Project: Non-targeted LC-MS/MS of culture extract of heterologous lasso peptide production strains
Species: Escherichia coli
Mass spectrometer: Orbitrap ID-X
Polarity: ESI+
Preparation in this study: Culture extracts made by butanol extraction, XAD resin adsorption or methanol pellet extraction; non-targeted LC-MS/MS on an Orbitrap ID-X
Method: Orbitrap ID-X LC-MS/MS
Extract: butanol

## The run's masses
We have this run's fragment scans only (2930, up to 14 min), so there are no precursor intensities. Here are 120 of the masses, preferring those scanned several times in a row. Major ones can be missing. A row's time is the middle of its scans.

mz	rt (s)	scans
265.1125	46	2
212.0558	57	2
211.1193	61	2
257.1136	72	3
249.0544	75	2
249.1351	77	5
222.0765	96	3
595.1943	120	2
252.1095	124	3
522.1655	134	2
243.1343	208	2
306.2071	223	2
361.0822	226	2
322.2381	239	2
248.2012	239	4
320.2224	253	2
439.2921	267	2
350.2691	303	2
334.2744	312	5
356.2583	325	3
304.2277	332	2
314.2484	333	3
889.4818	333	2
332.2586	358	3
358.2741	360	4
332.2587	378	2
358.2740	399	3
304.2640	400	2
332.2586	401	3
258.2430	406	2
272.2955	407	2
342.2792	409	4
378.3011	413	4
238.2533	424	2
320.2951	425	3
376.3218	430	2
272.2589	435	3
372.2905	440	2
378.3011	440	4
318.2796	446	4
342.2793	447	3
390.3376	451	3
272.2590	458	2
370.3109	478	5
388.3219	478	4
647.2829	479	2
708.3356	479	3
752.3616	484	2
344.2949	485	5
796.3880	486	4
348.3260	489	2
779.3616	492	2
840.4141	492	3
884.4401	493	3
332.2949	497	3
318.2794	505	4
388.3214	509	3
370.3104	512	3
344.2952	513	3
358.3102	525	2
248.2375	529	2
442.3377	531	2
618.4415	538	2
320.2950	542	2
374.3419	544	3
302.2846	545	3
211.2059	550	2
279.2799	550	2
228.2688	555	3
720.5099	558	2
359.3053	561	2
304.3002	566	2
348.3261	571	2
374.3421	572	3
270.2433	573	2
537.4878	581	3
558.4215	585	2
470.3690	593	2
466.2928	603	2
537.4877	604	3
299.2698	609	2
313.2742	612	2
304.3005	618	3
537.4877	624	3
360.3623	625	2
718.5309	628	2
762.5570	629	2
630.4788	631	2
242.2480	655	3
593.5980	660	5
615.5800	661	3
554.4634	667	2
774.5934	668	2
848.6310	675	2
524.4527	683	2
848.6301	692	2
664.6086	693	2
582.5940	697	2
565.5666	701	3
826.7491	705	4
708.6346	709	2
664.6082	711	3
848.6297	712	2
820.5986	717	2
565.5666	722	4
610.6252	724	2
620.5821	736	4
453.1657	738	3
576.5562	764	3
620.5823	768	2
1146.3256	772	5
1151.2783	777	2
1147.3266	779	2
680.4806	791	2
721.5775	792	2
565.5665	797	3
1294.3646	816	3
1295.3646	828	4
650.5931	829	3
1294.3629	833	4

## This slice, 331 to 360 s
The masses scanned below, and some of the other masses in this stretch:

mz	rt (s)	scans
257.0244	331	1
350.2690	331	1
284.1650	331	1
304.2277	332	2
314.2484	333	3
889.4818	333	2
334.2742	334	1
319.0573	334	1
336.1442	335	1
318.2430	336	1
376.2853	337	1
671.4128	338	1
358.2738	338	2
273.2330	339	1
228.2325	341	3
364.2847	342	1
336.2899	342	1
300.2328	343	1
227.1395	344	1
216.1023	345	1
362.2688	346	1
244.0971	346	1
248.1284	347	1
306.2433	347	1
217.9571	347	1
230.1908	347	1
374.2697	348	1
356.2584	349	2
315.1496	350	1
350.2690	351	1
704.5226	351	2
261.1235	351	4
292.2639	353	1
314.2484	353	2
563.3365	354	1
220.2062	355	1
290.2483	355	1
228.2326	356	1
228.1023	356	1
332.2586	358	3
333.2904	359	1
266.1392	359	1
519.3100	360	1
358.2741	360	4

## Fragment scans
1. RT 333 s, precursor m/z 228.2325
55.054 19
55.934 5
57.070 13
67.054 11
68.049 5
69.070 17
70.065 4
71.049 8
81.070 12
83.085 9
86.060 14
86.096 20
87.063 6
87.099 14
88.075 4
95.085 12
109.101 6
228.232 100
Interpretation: Ion C14H30NO+, likely [M+H]+ of C14H29NO; structure open. Confidence 0.82.
Fragment ions: 55.054 = C4H7+ (loss of C10H23NO); 57.070 = C4H9+ (loss of C10H21NO); 67.054 = C5H7+; 68.049 = C4H6N+; 69.070 = C5H9+ (loss of C9H21NO); 70.065 = C4H8N+ (loss of C10H22O); 71.049 = C4H7O+ (loss of C10H23N); 81.070 = C6H9+; 83.085 = C6H11+ (loss of C8H19NO); 86.060 = C4H8NO+ (loss of C10H22); 86.096 = C5H12N+ (loss of C9H18O); 88.075 = C4H10NO+ (loss of C10H20); 95.085 = C7H11+; 109.101 = C8H13+; 228.232 = C14H30NO+ precursor

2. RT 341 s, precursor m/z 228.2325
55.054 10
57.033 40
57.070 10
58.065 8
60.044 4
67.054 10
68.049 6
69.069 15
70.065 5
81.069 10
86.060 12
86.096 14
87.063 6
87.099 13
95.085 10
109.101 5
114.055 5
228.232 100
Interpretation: Ion C14H30NO+, likely [M+H]+ of C14H29NO; structure open. Confidence 0.83.
Fragment ions: 55.054 = C4H7+ (loss of C10H23NO); 57.033 = C3H5O+ (loss of C11H25N); 57.070 = C4H9+ (loss of C10H21NO); 58.065 = C3H8N+ (loss of C11H22O); 60.044 = C2H6NO+ (loss of C12H24); 67.054 = C5H7+; 68.049 = C4H6N+; 69.069 = C5H9+ (loss of C9H21NO); 70.065 = C4H8N+ (loss of C10H22O); 81.069 = C6H9+; 86.060 = C4H8NO+ (loss of C10H22); 86.096 = C5H12N+ (loss of C9H18O); 95.085 = C7H11+; 109.101 = C8H13+; 228.232 = C14H30NO+ precursor

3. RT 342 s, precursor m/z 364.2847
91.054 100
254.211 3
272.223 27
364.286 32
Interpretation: Ion C22H38NO3+, likely [M]+ of C22H38NO3; structure open. Confidence 0.84.
Candidates for C22H38NO3 [M]+, with the chance of each: C[N+](C)(CCCCCCCCCCCC(O)C(=O)O)Cc1ccccc1 (in silico): 15%; not listed: 85%
Fragment ions: 91.054 = C7H7+; 364.286 = C22H38NO3+ precursor

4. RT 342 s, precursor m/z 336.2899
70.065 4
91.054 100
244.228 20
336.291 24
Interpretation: Ion formula C21H38NO2+; adduct and structure open. Confidence 0.99.
Fragment ions: 91.054 = C7H7+; 244.228 = C14H30NO2+ (loss of C7H8); 336.291 = C21H38NO2+ precursor

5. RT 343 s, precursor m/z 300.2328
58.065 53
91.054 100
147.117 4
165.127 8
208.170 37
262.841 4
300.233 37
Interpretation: Ion formula probably C20H30NO+. Confidence 0.79.
Fragment ions: 58.065 = C3H8N+; 91.054 = C7H7+; 165.127 = C11H17O+ (loss of C9H13N); 208.170 = C13H22NO+ (loss of C7H8); 300.233 = C20H30NO+ precursor

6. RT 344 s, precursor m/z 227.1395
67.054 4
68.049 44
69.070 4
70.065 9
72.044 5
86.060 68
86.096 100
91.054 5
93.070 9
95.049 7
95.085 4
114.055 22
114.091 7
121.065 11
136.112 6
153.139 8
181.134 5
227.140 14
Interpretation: C11H18N2O3, [M+H]+: cyclo(L-Leu-L-4-Hyp) or an isomer (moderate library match). CC(C)CC1NC(=O)C2CC(O)CN2C1=O.
Fragment ions: 67.054 = C5H7+ (loss of C6H12N2O3); 68.049 = C4H6N+ (loss of C7H13NO3); 69.070 = C5H9+ (loss of C6H10N2O3); 70.065 = C4H8N+ (loss of C7H11NO3); 72.044 = C3H6NO+ (loss of C8H13NO2); 86.060 = C4H8NO+ (loss of C7H11NO2); 86.096 = C5H12N+ (loss of C6H7NO3); 93.070 = C7H9+ (loss of C4H10N2O3); 114.055 = C5H8NO2+ (loss of C6H11NO); 114.091 = C6H12NO+ (loss of C5H7NO2); 136.112 = C9H14N+ (loss of C2H5NO3); 153.139 = C9H17N2+ (loss of C2H2O3); 181.134 = C10H17N2O+ (loss of CH2O2); 227.140 = C11H19N2O3+ precursor

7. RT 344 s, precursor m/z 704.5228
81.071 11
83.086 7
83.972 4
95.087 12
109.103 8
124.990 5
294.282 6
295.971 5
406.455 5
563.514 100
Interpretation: Ion formula C38H75NO8P+; adduct and structure open.

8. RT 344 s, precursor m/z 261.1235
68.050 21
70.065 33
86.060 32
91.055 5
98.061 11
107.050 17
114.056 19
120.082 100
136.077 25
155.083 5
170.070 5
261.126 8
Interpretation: Ion C14H17N2O3+, likely [M+H]+ of C14H16N2O3; structure open. Confidence 0.94. Likely class: Carboxylic acids and derivatives.
Fragment ions: 68.050 = C4H6N+ (loss of C10H11NO3); 70.065 = C4H8N+ (loss of C10H9NO3); 86.060 = C4H8NO+ (loss of C10H9NO2); 91.055 = C7H7+ (loss of C7H10N2O3); 98.061 = C5H8NO+ (loss of C9H9NO2); 107.050 = C7H7O+ (loss of C7H10N2O2); 114.056 = C5H8NO2+ (loss of C9H9NO); 120.082 = C8H10N+ (loss of C6H7NO3)

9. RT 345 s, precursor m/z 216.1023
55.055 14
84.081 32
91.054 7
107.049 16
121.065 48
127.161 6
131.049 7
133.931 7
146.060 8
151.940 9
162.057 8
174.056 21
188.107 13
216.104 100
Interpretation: Losses from the precursor: CO to 188.107, C3H6 to 174.056. By mass alone: 107.049 C7H7O+, 91.054 C7H7+, 84.081 C5H10N+, 55.055 C4H7+.

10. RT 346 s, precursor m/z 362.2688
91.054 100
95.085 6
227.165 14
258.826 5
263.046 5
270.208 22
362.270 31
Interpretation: Ion formula probably C22H36NO3+. Confidence 0.75.
Fragment ions: 91.054 = C7H7+; 95.085 = C7H11+; 362.270 = C22H36NO3+ precursor

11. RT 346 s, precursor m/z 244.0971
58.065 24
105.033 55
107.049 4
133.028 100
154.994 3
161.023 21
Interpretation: Ion formula C14H14NO3+; adduct and structure open. Confidence 0.99.
Fragment ions: 58.065 = C3H8N+ (loss of C11H6O3); 105.033 = C7H5O+ (loss of C7H9NO2); 133.028 = C8H5O2+ (loss of C6H9NO); 161.023 = C9H5O3+ (loss of C5H9N)

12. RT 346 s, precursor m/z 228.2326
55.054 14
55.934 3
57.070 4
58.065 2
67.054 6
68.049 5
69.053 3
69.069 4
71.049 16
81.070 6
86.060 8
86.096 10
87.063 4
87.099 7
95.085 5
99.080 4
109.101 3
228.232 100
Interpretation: Ion C14H30NO+, likely [M+H]+ of C14H29NO; structure open. Confidence 0.82.
Fragment ions: 55.054 = C4H7+ (loss of C10H23NO); 57.070 = C4H9+ (loss of C10H21NO); 58.065 = C3H8N+ (loss of C11H22O); 67.054 = C5H7+; 68.049 = C4H6N+; 69.069 = C5H9+ (loss of C9H21NO); 71.049 = C4H7O+ (loss of C10H23N); 81.070 = C6H9+; 86.060 = C4H8NO+ (loss of C10H22); 86.096 = C5H12N+ (loss of C9H18O); 95.085 = C7H11+; 99.080 = C6H11O+ (loss of C8H19N); 109.101 = C8H13+; 228.232 = C14H30NO+ precursor

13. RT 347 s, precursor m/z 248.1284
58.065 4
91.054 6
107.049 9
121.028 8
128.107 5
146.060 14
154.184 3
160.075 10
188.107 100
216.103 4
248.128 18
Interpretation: Ion C14H18NO3+, likely [M+H]+ of C14H17NO3; structure open. Confidence 0.73.
Fragment ions: 91.054 = C7H7+ (loss of C7H11NO3); 107.049 = C7H7O+ (loss of C7H11NO2); 121.028 = C7H5O2+ (loss of C7H13NO); 128.107 = C7H14NO+ (loss of C7H4O2); 146.060 = C9H8NO+ (loss of C5H10O2); 160.075 = C10H10NO+ (loss of C4H8O2); 188.107 = C12H14NO+ (loss of C2H4O2); 248.128 = C14H18NO3+ precursor

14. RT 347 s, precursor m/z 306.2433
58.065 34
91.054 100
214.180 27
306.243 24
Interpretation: Ion C19H32NO2+, likely [M]+ of C19H32NO2; structure open. Confidence 0.98.
Candidates for C19H32NO2 [M]+, with the chance of each: C[N+](C)(CCCCCCCCCC(=O)O)Cc1ccccc1 (in silico): 21%; not listed: 79%
Fragment ions: 58.065 = C3H8N+; 91.054 = C7H7+; 214.180 = C12H24NO2+ (loss of C7H8); 306.243 = C19H32NO2+ precursor

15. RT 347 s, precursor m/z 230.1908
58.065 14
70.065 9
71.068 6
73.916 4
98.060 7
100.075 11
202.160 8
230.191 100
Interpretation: Ion formula probably C16H24N+.

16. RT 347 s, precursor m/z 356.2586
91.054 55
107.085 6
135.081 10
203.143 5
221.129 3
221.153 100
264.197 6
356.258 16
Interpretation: Ion formula C23H34NO2+; adduct and structure open. Confidence 1.00.
Fragment ions: 91.054 = C7H7+; 107.085 = C8H11+; 135.081 = C9H11O+; 203.143 = C14H19O+ (loss of C9H15NO); 221.153 = C14H21O2+ (loss of C9H13N); 356.258 = C23H34NO2+ precursor

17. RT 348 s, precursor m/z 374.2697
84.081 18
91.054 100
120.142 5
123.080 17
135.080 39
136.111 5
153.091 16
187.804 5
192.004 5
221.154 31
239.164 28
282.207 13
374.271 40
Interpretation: Ion formula C23H36NO3+; adduct and structure open. Confidence 0.97.
Fragment ions: 84.081 = C5H10N+; 91.054 = C7H7+; 123.080 = C8H11O+; 135.080 = C9H11O+; 136.111 = C9H14N+; 153.091 = C9H13O2+; 221.154 = C14H21O2+ (loss of C9H15NO); 239.164 = C14H23O3+ (loss of C9H13N); 282.207 = C16H28NO3+ (loss of C7H8); 374.271 = C23H36NO3+ precursor

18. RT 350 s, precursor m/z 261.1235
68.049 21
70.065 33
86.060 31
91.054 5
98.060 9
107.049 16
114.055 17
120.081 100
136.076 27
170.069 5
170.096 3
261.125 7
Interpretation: Ion C14H17N2O3+, likely [M+H]+ of C14H16N2O3; structure open. Confidence 0.94.
Fragment ions: 68.049 = C4H6N+ (loss of C10H11NO3); 70.065 = C4H8N+ (loss of C10H9NO3); 86.060 = C4H8NO+ (loss of C10H9NO2); 91.054 = C7H7+ (loss of C7H10N2O3); 98.060 = C5H8NO+ (loss of C9H9NO2); 107.049 = C7H7O+ (loss of C7H10N2O2); 114.055 = C5H8NO2+ (loss of C9H9NO); 120.081 = C8H10N+ (loss of C6H7NO3); 136.076 = C8H10NO+ (loss of C6H7NO2); 261.125 = C14H17N2O3+ precursor

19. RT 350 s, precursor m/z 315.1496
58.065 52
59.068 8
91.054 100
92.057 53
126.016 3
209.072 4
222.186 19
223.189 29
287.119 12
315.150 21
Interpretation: By mass alone: 91.054 C7H7+, 58.065 C3H8N+.

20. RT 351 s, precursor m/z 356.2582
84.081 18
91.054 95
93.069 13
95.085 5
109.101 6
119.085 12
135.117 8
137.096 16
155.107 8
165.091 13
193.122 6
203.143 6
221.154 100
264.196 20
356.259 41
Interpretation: Ion formula C23H34NO2+; adduct and structure open. Confidence 1.00.
Fragment ions: 84.081 = C5H10N+; 91.054 = C7H7+; 93.069 = C7H9+; 95.085 = C7H11+; 109.101 = C8H13+; 119.085 = C9H11+; 135.117 = C10H15+; 137.096 = C9H13O+; 155.107 = C9H15O2+; 165.091 = C10H13O2+ (loss of C13H21N); 193.122 = C12H17O2+ (loss of C11H17N); 203.143 = C14H19O+ (loss of C9H15NO); 221.154 = C14H21O2+ (loss of C9H13N); 264.196 = C16H26NO2+ (loss of C7H8); 356.259 = C23H34NO2+ precursor

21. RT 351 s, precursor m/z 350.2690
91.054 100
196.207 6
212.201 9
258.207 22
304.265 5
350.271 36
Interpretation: Ion formula C21H36NO3+; adduct and structure open. Confidence 1.00.
Fragment ions: 91.054 = C7H7+; 196.207 = C13H26N+ (loss of C8H10O3); 212.201 = C13H26NO+ (loss of C8H10O2); 258.207 = C14H28NO3+ (loss of C7H8); 350.271 = C21H36NO3+ precursor

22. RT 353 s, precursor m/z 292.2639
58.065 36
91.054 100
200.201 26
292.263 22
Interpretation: Ion C19H34NO+, likely [M]+ of C19H34NO; structure open. Confidence 0.97.
Candidates for C19H34NO [M]+, with the chance of each: C[N+](C)(CCCCCCCCCCO)Cc1ccccc1 (in silico): 22%; not listed: 78%
Fragment ions: 58.065 = C3H8N+; 91.054 = C7H7+; 200.201 = C12H26NO+ (loss of C7H8); 292.263 = C19H34NO+ precursor

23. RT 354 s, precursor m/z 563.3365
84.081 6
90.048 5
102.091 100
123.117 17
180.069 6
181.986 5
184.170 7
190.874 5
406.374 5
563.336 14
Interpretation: By mass alone: 123.117 C9H15+, 102.091 C5H12NO+, 84.081 C5H10N+.

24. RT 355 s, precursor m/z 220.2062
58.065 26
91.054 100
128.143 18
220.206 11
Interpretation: Ion formula C15H26N+; adduct and structure open. Confidence 1.00.
Fragment ions: 58.065 = C3H8N+ (loss of C12H18); 91.054 = C7H7+ (loss of C8H19N); 128.143 = C8H18N+ (loss of C7H8); 220.206 = C15H26N+ precursor

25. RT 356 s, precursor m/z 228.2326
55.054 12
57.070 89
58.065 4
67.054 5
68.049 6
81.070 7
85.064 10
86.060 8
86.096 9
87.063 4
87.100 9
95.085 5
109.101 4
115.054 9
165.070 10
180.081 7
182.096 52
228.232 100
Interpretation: Ion formula C14H30NO+; adduct and structure open. Confidence 0.90.
Fragment ions: 55.054 = C4H7+ (loss of C10H23NO); 57.070 = C4H9+ (loss of C10H21NO); 58.065 = C3H8N+ (loss of C11H22O); 67.054 = C5H7+; 68.049 = C4H6N+; 81.070 = C6H9+; 85.064 = C5H9O+ (loss of C9H21N); 86.060 = C4H8NO+ (loss of C10H22); 86.096 = C5H12N+ (loss of C9H18O); 95.085 = C7H11+; 109.101 = C8H13+; 228.232 = C14H30NO+ precursor

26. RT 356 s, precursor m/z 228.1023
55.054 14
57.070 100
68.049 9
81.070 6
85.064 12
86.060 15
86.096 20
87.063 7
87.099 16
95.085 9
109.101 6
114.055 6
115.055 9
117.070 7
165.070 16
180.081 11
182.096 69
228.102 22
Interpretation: Ion formula C14H14NO2+; adduct and structure open. Confidence 0.98.
Fragment ions: 55.054 = C4H7+ (loss of C10H7NO2); 57.070 = C4H9+ (loss of C10H5NO2); 68.049 = C4H6N+ (loss of C10H8O2); 81.070 = C6H9+ (loss of C8H5NO2); 85.064 = C5H9O+ (loss of C9H5NO); 86.060 = C4H8NO+ (loss of C10H6O); 114.055 = C5H8NO2+ (loss of C9H6); 115.055 = C9H7+ (loss of C5H7NO2); 117.070 = C9H9+ (loss of C5H5NO2); 165.070 = C13H9+ (loss of CH5NO2); 180.081 = C13H10N+ (loss of CH4O2); 182.096 = C13H12N+ (loss of CH2O2); 228.102 = C14H14NO2+ precursor

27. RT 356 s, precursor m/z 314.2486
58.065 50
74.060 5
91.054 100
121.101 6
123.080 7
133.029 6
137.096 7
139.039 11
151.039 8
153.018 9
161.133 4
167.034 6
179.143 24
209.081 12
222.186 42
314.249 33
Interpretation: Ion formula C21H32NO+; adduct and structure open. Confidence 0.99.
Fragment ions: 58.065 = C3H8N+; 74.060 = C3H8NO+; 91.054 = C7H7+; 121.101 = C9H13+ (loss of C12H19NO); 123.080 = C8H11O+ (loss of C13H21N); 137.096 = C9H13O+ (loss of C12H19N); 161.133 = C12H17+ (loss of C9H15NO); 179.143 = C12H19O+ (loss of C9H13N); 222.186 = C14H24NO+ (loss of C7H8); 314.249 = C21H32NO+ precursor

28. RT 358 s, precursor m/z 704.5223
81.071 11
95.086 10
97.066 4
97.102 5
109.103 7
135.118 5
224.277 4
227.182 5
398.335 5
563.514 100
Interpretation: Ion formula C38H75NO8P+; adduct and structure open. Confidence 0.91. Likely class: Glycerophospholipids.
Fragment ions: 95.086 = C7H11+; 97.066 = C6H9O+; 97.102 = C7H13+; 563.514 = C33H72O4P+ (loss of C5H3NO4)

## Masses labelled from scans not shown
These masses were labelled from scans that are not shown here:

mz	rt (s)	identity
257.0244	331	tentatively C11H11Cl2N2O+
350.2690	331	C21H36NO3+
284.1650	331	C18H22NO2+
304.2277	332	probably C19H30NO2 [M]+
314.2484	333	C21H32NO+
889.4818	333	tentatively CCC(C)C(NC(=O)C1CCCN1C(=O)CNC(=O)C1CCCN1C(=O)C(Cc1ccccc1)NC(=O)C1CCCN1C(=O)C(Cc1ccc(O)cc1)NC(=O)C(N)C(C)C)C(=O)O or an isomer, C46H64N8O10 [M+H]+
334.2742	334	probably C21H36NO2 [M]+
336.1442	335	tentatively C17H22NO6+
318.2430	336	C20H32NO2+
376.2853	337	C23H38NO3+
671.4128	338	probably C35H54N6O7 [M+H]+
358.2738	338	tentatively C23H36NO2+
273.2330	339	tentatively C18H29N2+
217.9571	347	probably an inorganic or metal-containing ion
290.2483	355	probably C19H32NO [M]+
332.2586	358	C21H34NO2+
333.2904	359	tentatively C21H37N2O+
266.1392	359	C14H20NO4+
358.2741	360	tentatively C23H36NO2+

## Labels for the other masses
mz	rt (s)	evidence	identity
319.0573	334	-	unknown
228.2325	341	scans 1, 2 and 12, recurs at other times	probably C14H29NO [M+H]+ (perhaps background, or a peak's tail)
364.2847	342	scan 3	probably C22H38NO3 [M]+
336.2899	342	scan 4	C21H38NO2+
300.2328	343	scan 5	tentatively C20H30NO+
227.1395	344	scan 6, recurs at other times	tentatively cyclo(L-Leu-L-4-Hyp) or an isomer, C11H18N2O3 [M+H]+ (perhaps background, or a peak's tail)
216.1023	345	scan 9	unknown
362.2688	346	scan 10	tentatively C22H36NO3+
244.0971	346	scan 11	C14H14NO3+
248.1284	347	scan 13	probably C14H17NO3 [M+H]+
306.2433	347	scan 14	probably C19H32NO2 [M]+
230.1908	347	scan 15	tentatively C16H24N+
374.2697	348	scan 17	C23H36NO3+
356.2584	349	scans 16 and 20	C23H34NO2+
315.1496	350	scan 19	unknown
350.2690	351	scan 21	C21H36NO3+
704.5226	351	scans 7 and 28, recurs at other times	probably C38H75NO8P+ (perhaps background, or a peak's tail)
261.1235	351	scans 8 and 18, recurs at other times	probably C14H16N2O3 [M+H]+ (perhaps background, or a peak's tail)
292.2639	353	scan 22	probably C19H34NO [M]+
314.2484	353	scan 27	C21H32NO+
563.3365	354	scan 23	unknown
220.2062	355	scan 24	C15H26N+
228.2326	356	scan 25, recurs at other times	C14H30NO+ (perhaps background, or a peak's tail)
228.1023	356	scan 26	C14H14NO2+
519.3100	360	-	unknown